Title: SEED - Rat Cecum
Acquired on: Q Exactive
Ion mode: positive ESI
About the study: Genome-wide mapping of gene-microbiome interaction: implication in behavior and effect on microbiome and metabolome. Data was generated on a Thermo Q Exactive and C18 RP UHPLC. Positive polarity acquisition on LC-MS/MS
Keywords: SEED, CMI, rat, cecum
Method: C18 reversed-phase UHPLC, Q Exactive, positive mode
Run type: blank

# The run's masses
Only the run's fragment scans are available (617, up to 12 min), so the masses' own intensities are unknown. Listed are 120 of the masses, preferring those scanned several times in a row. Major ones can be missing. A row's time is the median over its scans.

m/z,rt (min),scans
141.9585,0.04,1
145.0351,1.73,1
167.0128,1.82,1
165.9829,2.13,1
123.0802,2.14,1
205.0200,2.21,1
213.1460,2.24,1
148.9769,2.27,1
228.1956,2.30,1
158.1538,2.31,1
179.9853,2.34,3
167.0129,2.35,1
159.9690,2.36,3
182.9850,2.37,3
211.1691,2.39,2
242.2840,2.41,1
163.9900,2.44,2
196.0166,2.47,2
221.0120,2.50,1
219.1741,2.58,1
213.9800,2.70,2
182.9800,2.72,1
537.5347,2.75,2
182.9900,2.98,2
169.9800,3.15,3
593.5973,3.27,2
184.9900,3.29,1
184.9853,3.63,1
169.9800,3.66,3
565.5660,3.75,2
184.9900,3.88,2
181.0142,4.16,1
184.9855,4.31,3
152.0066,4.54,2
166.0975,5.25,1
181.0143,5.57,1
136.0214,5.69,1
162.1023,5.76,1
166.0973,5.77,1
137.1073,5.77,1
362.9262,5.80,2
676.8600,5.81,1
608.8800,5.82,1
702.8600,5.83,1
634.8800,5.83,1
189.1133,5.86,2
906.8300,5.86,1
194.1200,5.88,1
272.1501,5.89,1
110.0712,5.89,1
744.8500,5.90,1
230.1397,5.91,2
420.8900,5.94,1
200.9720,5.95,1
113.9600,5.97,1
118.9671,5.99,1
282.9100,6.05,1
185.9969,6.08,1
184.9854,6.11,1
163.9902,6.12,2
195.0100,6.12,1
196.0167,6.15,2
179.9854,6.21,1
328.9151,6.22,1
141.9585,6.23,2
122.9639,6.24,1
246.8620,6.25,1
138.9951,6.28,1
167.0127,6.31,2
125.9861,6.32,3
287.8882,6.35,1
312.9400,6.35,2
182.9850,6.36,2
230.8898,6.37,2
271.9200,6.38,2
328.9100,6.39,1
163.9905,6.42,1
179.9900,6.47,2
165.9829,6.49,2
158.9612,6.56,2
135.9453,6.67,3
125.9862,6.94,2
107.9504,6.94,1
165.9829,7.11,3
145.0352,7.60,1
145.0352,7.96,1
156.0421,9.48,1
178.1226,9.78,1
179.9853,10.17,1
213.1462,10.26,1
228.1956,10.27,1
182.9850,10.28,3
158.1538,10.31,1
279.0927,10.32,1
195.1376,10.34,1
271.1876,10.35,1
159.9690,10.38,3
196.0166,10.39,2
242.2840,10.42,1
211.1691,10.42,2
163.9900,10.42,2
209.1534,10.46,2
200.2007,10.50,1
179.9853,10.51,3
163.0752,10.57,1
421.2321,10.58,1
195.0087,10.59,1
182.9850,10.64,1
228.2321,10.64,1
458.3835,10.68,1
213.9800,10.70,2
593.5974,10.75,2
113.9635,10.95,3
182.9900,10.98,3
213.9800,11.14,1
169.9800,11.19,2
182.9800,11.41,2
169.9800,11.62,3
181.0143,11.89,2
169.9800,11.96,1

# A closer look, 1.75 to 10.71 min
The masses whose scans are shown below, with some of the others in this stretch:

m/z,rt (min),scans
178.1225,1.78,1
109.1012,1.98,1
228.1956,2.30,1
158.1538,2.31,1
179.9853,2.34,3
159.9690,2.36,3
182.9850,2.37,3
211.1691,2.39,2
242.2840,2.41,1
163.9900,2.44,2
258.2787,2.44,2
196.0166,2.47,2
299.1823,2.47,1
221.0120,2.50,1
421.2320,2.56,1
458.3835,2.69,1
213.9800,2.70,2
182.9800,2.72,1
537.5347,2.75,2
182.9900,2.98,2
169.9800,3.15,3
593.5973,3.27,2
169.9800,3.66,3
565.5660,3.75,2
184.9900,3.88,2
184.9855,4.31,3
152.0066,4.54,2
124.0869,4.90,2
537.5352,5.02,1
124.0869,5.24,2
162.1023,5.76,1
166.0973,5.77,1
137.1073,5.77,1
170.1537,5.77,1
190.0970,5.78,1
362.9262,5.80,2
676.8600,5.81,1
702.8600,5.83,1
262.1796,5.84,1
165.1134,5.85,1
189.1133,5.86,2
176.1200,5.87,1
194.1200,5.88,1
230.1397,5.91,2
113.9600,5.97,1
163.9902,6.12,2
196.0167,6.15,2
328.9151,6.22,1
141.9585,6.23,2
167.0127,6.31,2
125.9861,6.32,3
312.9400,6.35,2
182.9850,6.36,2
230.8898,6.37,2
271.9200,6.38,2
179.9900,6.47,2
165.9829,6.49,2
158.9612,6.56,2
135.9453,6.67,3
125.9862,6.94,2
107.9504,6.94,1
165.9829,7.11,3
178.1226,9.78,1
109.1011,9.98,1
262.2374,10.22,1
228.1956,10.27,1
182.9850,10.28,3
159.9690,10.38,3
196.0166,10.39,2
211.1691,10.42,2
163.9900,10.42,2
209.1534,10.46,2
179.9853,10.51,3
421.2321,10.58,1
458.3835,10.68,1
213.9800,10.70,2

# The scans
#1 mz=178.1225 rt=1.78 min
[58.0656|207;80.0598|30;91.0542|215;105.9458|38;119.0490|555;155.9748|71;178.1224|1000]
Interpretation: Composition C11H16NO+; not identified further.
Peaks: 58.0656 = C3H8N+; 91.0542 = C7H7+ (loss of C4H9NO); 119.0490 = C8H7O+ (loss of C3H9N); 178.1224 = C11H16NO+ precursor
Structure candidates for C11H16NO [M]+, most likely first: 0.18 (3-formylphenyl)methyl-trimethylazanium, C[N+](C)(C)Cc1cccc(C=O)c1; 0.18 (2-formylphenyl)methyl-trimethylazanium, C[N+](C)(C)Cc1ccccc1C=O; 0.16 trimethyl(phenacyl)azanium, C[N+](C)(C)CC(=O)c1ccccc1; 0.04 (4-formylphenyl)methyl-trimethylazanium, C[N+](C)(C)Cc1ccc(C=O)cc1; 0.44 other

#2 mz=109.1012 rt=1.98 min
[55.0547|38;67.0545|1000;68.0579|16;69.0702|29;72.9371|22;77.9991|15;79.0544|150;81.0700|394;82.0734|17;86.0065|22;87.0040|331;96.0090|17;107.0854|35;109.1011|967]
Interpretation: Composition C8H13+; not identified further.
Peaks: 67.0545 = C5H7+ (loss of C3H6); 79.0544 = C6H7+ (loss of C2H6); 81.0700 = C6H9+ (loss of C2H4); 109.1011 = C8H13+ precursor

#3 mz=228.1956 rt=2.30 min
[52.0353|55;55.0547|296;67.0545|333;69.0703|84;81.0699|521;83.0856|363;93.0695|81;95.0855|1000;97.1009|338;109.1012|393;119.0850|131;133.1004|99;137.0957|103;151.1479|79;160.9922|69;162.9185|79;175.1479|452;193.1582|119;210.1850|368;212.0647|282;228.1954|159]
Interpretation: Composition C13H26NO2+; not identified further.
Peaks: 55.0547 = C4H7+; 67.0545 = C5H7+; 69.0703 = C5H9+; 81.0699 = C6H9+; 83.0856 = C6H11+; 93.0695 = C7H9+; 95.0855 = C7H11+; 97.1009 = C7H13+; 109.1012 = C8H13+; 119.0850 = C9H11+; 133.1004 = C10H13+; 151.1479 = C11H19+ (loss of C2H7NO2); 175.1479 = C13H19+ (loss of 2 H2O + NH3); 193.1582 = C13H21O+ (loss of H2O + NH3); 210.1850 = C13H24NO+ (loss of H2O); 228.1954 = C13H26NO2+ precursor

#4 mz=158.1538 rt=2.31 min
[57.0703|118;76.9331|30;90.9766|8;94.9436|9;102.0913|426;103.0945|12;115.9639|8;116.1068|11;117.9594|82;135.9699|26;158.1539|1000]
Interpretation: Ion C9H20NO+, likely [M+H]+ of C9H19NO; structure open.
Peaks: 57.0703 = C4H9+; 102.0913 = C5H12NO+ (loss of C4H8); 158.1539 = C9H20NO+ precursor

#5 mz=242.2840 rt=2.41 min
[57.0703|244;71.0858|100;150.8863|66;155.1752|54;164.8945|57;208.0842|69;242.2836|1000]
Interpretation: Composition C16H36N+; not identified further. Class: Organonitrogen compounds.
Peaks: 57.0703 = C4H9+; 71.0858 = C5H11+; 242.2836 = C16H36N+ precursor

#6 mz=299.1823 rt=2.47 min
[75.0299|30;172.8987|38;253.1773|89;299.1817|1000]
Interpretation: Ion C14H28NaO5+, likely [M+Na]+ of C14H28O5; structure open. This ion alone may not settle the call.
Peaks: 253.1773 = C13H26NaO3+ (loss of CH2O2); 299.1817 = C14H28NaO5+ precursor

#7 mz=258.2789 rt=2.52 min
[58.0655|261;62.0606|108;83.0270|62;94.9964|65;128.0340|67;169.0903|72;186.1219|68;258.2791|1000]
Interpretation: Composition C16H36NO+; not identified further.
Peaks: 58.0655 = C3H8N+; 62.0606 = C2H8NO+; 258.2791 = C16H36NO+ precursor

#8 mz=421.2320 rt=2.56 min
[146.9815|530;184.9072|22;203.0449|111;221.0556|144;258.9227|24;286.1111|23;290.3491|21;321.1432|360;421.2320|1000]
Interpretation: Ion C18H39NaO7P+, likely [M+Na]+ of C18H39O7P; structure open. Class: Organic phosphoric acids and derivatives.
Peaks: 146.9815 = C2H5NaO4P+; 203.0449 = C6H13NaO4P+; 221.0556 = C6H15NaO5P+; 321.1432 = C12H27NaO6P+; 421.2320 = C18H39NaO7P+ precursor

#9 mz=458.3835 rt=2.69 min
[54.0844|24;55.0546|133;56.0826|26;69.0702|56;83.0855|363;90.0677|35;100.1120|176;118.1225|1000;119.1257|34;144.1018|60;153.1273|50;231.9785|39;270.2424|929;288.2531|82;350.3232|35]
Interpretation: Composition C26H52NO5+; not identified further.
Peaks: 55.0546 = C4H7+; 69.0702 = C5H9+; 83.0855 = C6H11+; 100.1120 = C6H14N+; 118.1225 = C6H16NO+; 144.1018 = C7H14NO2+; 153.1273 = C10H17O+; 270.2424 = C16H32NO2+; 288.2531 = C16H34NO3+

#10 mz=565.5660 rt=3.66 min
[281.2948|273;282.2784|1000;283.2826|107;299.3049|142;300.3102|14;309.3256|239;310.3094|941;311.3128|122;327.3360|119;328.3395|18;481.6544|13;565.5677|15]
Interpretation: Ion C36H73N2O2+, likely [M+H]+ of C36H72N2O2; structure open. Class: Fatty Acyls.
Peaks: 281.2948 = C18H37N2+; 282.2784 = C18H36NO+; 299.3049 = C18H39N2O+; 309.3256 = C20H41N2+; 310.3094 = C20H40NO+; 327.3360 = C20H43N2O+; 565.5677 = C36H73N2O2+ precursor
Structure candidates for C36H72N2O2 [M+H]+, most likely first: 0.56 N-[2-(hexadecanoylamino)ethyl]octadecanamide, CCCCCCCCCCCCCCCCCC(=O)NCCNC(=O)CCCCCCCCCCCCCCC; 0.44 other

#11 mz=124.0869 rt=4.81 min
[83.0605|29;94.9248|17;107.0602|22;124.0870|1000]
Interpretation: Composition C6H10N3+; not identified further.
Peaks: 83.0605 = C4H7N2+ (loss of C2H3N); 107.0602 = C6H7N2+ (loss of NH3); 124.0870 = C6H10N3+ precursor

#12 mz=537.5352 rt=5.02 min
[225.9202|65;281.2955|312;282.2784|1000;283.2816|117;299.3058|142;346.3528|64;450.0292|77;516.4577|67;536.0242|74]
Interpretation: Ion C34H69N2O2+, likely [M+H]+ of C34H68N2O2; structure open. Class: Fatty Acyls.
Peaks: 281.2955 = C18H37N2+; 282.2784 = C18H36NO+; 299.3058 = C18H39N2O+
Structure candidates for C34H68N2O2 [M+H]+, most likely first: 0.57 N-[2-(hexadecanoylamino)ethyl]hexadecanamide, CCCCCCCCCCCCCCCC(=O)NCCNC(=O)CCCCCCCCCCCCCCC; 0.43 other

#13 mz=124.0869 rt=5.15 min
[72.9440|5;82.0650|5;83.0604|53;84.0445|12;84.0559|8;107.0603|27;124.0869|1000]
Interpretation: Composition C6H10N3+; not identified further. Class: Diazines.
Peaks: 82.0650 = C5H8N+ (loss of CH2N2); 83.0604 = C4H7N2+ (loss of C2H3N); 84.0559 = C3H6N3+ (loss of C3H4); 107.0603 = C6H7N2+ (loss of NH3); 124.0869 = C6H10N3+ precursor

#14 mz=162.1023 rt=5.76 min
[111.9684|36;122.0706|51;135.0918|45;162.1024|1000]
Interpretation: Ion C9H12N3+, likely [M+H]+ of C9H11N3; structure open.
Peaks: 122.0706 = C6H8N3+ (loss of C3H4); 135.0918 = C8H11N2+ (loss of HCN); 162.1024 = C9H12N3+ precursor

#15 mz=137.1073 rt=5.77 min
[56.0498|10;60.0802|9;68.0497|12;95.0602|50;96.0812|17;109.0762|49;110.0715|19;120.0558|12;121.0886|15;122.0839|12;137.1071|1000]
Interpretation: Composition C8H13N2+; not identified further.
Peaks: 56.0498 = C3H6N+ (loss of C5H7N); 60.0802 = C3H10N+ (loss of C5H3N); 68.0497 = C4H6N+ (loss of C4H7N); 95.0602 = C5H7N2+ (loss of C3H6); 96.0812 = C6H10N+ (loss of C2H3N); 109.0762 = C6H9N2+ (loss of C2H4); 121.0886 = C8H11N+•; 122.0839 = C7H10N2+•; 137.1071 = C8H13N2+ precursor

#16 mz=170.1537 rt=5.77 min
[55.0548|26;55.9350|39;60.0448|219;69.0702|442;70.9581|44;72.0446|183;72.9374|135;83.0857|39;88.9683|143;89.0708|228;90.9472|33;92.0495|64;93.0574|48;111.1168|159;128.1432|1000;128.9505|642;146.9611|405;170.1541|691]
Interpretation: Composition C10H20NO+; not identified further.
Peaks: 60.0448 = C2H6NO+; 69.0702 = C5H9+; 72.0446 = C3H6NO+ (loss of C7H14); 111.1168 = C8H15+ (loss of C2H5NO); 128.1432 = C8H18N+ (loss of C2H2O); 170.1541 = C10H20NO+ precursor

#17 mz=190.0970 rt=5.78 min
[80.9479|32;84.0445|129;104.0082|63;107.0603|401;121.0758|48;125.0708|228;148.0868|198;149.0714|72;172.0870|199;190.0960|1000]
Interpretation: Composition C10H12N3O+; not identified further.
Peaks: 84.0445 = C4H6NO+; 107.0603 = C6H7N2+ (loss of C4H5NO); 121.0758 = C7H9N2+ (loss of C3H3NO); 125.0708 = C6H9N2O+ (loss of C4H3N); 148.0868 = C8H10N3+ (loss of C2H2O); 149.0714 = C8H9N2O+ (loss of C2H3N); 172.0870 = C10H10N3+ (loss of H2O); 190.0960 = C10H12N3O+ precursor

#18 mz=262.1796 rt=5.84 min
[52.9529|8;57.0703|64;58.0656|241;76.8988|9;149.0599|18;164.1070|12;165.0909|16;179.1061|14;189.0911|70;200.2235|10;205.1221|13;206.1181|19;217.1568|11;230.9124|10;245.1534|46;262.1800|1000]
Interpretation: Composition C16H24NO2+; not identified further.
Peaks: 57.0703 = C4H9+; 58.0656 = C3H8N+; 149.0599 = C9H9O2+; 164.1070 = C10H14NO+ (loss of C6H10O); 165.0909 = C10H13O2+ (loss of C6H11N); 179.1061 = C11H15O2+ (loss of C5H9N); 189.0911 = C12H13O2+ (loss of C4H11N); 205.1221 = C13H17O2+ (loss of C3H7N); 206.1181 = C12H16NO2+ (loss of C4H8); 245.1534 = C16H21O2+ (loss of NH3); 262.1800 = C16H24NO2+ precursor

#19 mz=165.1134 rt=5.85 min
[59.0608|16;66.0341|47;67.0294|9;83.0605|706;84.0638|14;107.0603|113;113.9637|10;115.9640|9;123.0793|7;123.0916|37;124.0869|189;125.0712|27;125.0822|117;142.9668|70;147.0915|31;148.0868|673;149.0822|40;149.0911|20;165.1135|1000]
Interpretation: Composition C8H13N4+; not identified further.
Peaks: 66.0341 = C4H4N+ (loss of C4H9N3); 83.0605 = C4H7N2+ (loss of C4H6N2); 107.0603 = C6H7N2+ (loss of C2H6N2); 123.0916 = C7H11N2+ (loss of CH2N2); 124.0869 = C6H10N3+ (loss of C2H3N); 125.0822 = C5H9N4+ (loss of C3H4); 148.0868 = C8H10N3+ (loss of NH3); 149.0822 = C7H9N4+ (loss of CH4); 165.1135 = C8H13N4+ precursor

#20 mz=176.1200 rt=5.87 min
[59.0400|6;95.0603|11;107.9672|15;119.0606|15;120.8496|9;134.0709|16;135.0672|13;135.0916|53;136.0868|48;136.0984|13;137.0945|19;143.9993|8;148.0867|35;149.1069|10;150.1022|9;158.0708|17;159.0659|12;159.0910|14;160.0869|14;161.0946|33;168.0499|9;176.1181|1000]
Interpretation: Composition C10H14N3+; not identified further.
Peaks: 95.0603 = C5H7N2+ (loss of C5H7N); 119.0606 = C7H7N2+ (loss of C3H7N); 134.0709 = C7H8N3+ (loss of C3H6); 135.0916 = C8H11N2+ (loss of C2H3N); 136.0868 = C7H10N3+ (loss of C3H4); 137.0945 = C7H11N3+•; 148.0867 = C8H10N3+ (loss of C2H4); 149.1069 = C9H13N2+ (loss of HCN); 150.1022 = C8H12N3+ (loss of C2H2); 159.0910 = C10H11N2+ (loss of NH3); 160.0869 = C9H10N3+ (loss of CH4); 161.0946 = C9H11N3+•; 176.1181 = C10H14N3+ precursor

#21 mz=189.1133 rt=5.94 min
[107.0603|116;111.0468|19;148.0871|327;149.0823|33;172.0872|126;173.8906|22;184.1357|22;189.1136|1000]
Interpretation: Composition C10H13N4+; not identified further. Possibly formed in the source.
Peaks: 107.0603 = C6H7N2+ (loss of C4H6N2); 148.0871 = C8H10N3+ (loss of C2H3N); 149.0823 = C7H9N4+ (loss of C3H4); 172.0872 = C10H10N3+ (loss of NH3); 189.1136 = C10H13N4+ precursor

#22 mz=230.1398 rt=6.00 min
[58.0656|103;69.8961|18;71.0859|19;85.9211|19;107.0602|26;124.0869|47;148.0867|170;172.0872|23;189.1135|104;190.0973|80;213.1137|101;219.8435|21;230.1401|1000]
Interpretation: Composition C12H16N5+; not identified further.
Peaks: 58.0656 = C3H8N+; 71.0859 = C5H11+; 107.0602 = C6H7N2+; 124.0869 = C6H10N3+; 148.0867 = C8H10N3+ (loss of C4H6N2); 172.0872 = C10H10N3+ (loss of C2H6N2); 189.1135 = C10H13N4+ (loss of C2H3N); 213.1137 = C12H13N4+ (loss of NH3); 230.1401 = C12H16N5+ precursor

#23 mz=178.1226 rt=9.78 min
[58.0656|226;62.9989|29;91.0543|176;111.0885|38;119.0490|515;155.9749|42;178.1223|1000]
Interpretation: Composition C11H16NO+; not identified further.
Peaks: 58.0656 = C3H8N+; 91.0543 = C7H7+ (loss of C4H9NO); 119.0490 = C8H7O+ (loss of C3H9N); 178.1223 = C11H16NO+ precursor
Structure candidates for C11H16NO [M]+, most likely first: 0.18 (3-formylphenyl)methyl-trimethylazanium, C[N+](C)(C)Cc1cccc(C=O)c1; 0.18 (2-formylphenyl)methyl-trimethylazanium, C[N+](C)(C)Cc1ccccc1C=O; 0.16 trimethyl(phenacyl)azanium, C[N+](C)(C)CC(=O)c1ccccc1; 0.04 (4-formylphenyl)methyl-trimethylazanium, C[N+](C)(C)Cc1ccc(C=O)cc1; 0.44 other

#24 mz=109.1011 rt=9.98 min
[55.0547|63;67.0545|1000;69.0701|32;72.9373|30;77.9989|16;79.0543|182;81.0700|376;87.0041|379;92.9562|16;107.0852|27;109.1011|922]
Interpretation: Composition C8H13+; not identified further.
Peaks: 55.0547 = C4H7+ (loss of C4H6); 67.0545 = C5H7+ (loss of C3H6); 79.0543 = C6H7+ (loss of C2H6); 81.0700 = C6H9+ (loss of C2H4); 109.1011 = C8H13+ precursor

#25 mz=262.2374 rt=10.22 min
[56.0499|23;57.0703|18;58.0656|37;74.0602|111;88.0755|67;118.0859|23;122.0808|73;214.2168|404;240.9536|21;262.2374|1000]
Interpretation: Composition C14H32NO3+; not identified further.
Peaks: 56.0499 = C3H6N+; 57.0703 = C4H9+; 58.0656 = C3H8N+; 74.0602 = C3H8NO+; 88.0755 = C4H10NO+; 118.0859 = C5H12NO2+; 122.0808 = C4H12NO3+; 214.2168 = C13H28NO+ (loss of CH4O2); 262.2374 = C14H32NO3+ precursor

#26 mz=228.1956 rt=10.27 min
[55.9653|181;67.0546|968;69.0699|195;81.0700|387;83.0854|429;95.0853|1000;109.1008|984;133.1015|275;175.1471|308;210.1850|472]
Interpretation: Ion C13H26NO2+, likely [M+H]+ of C13H25NO2; structure open.
Peaks: 67.0546 = C5H7+; 69.0699 = C5H9+; 81.0700 = C6H9+; 83.0854 = C6H11+; 95.0853 = C7H11+; 109.1008 = C8H13+; 133.1015 = C10H13+; 175.1471 = C13H19+ (loss of 2 H2O + NH3); 210.1850 = C13H24NO+ (loss of H2O)

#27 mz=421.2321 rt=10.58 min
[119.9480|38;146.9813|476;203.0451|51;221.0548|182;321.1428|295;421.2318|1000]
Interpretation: Ion C18H39NaO7P+, likely [M+Na]+ of C18H39O7P; structure open. Class: Organic phosphoric acids and derivatives.
Peaks: 146.9813 = C2H5NaO4P+; 203.0451 = C6H13NaO4P+; 221.0548 = C6H15NaO5P+; 321.1428 = C12H27NaO6P+; 421.2318 = C18H39NaO7P+ precursor
Structure candidates for C18H39O7P [M+Na]+, most likely first: 0.10 Tri(butoxyethyl)phosphate, CCCCOCCOP(=O)(OCCOCCCC)OCCOCCCC; 0.90 other

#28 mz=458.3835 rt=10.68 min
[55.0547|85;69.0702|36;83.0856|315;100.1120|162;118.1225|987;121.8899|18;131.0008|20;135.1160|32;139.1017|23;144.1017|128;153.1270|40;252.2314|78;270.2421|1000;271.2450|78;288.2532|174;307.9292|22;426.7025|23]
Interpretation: Composition C26H52NO5+; not identified further.
Peaks: 55.0547 = C4H7+; 83.0856 = C6H11+; 100.1120 = C6H14N+; 118.1225 = C6H16NO+; 144.1017 = C7H14NO2+; 252.2314 = C16H30NO+; 270.2421 = C16H32NO2+; 288.2532 = C16H34NO3+

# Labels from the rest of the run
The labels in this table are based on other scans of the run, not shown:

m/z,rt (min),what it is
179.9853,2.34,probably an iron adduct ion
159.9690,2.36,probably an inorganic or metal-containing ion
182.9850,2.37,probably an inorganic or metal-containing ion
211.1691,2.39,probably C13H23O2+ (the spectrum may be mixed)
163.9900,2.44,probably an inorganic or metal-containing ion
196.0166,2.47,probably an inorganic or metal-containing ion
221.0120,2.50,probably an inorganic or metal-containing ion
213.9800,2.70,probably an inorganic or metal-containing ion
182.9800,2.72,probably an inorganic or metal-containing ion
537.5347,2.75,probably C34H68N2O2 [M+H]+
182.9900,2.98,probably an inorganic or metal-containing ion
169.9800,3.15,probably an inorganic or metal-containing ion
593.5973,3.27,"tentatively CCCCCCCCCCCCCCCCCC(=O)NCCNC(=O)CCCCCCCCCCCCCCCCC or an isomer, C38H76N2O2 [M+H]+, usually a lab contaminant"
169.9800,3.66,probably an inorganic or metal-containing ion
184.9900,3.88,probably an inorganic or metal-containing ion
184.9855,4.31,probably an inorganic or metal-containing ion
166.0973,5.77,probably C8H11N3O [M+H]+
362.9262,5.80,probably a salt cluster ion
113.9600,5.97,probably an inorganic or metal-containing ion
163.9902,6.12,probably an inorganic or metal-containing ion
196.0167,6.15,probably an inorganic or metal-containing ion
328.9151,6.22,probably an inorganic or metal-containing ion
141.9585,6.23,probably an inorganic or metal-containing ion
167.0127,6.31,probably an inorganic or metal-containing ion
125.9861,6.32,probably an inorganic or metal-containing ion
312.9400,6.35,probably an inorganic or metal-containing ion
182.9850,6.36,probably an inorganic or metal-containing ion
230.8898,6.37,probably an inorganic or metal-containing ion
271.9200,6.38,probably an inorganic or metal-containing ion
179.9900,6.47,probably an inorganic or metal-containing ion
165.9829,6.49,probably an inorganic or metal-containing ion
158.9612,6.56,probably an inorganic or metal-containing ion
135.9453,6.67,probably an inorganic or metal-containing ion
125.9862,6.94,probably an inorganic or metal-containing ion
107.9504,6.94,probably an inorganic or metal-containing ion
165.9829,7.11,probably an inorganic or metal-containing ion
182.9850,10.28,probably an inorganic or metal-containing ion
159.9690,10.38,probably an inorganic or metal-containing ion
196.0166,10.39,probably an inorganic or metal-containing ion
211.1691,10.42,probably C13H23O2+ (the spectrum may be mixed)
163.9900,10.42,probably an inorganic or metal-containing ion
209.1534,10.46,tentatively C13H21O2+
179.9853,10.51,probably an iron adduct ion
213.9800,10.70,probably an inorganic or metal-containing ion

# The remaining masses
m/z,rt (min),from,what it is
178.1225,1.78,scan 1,C11H16NO+
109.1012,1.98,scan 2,C8H13+
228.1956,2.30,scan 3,C13H26NO2+
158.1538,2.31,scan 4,probably C9H19NO [M+H]+
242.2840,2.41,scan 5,C16H36N+
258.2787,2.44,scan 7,C16H36NO+
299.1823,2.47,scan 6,probably C14H28O5 [M+Na]+
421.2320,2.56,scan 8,probably C18H39O7P [M+Na]+
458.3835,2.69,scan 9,C26H52NO5+
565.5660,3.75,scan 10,probably C36H72N2O2 [M+H]+
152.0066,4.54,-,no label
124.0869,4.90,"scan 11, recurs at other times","C6H10N3+ (perhaps background, or a peak's tail)"
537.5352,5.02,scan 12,probably C34H68N2O2 [M+H]+
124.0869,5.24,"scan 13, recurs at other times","C6H10N3+ (perhaps background, or a peak's tail)"
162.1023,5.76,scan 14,probably C9H11N3 [M+H]+
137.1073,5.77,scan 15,C8H13N2+
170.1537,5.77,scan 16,C10H20NO+
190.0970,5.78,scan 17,C10H12N3O+
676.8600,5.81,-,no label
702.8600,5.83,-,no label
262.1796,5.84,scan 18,C16H24NO2+
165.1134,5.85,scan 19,C8H13N4+
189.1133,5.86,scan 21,C10H13N4+
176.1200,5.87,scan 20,C10H14N3+
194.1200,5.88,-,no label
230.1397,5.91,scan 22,C12H16N5+
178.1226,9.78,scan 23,C11H16NO+
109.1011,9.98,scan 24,C8H13+
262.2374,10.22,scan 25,C14H32NO3+
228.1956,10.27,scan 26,probably C13H25NO2 [M+H]+
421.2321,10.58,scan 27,probably C18H39O7P [M+Na]+
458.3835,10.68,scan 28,C26H52NO5+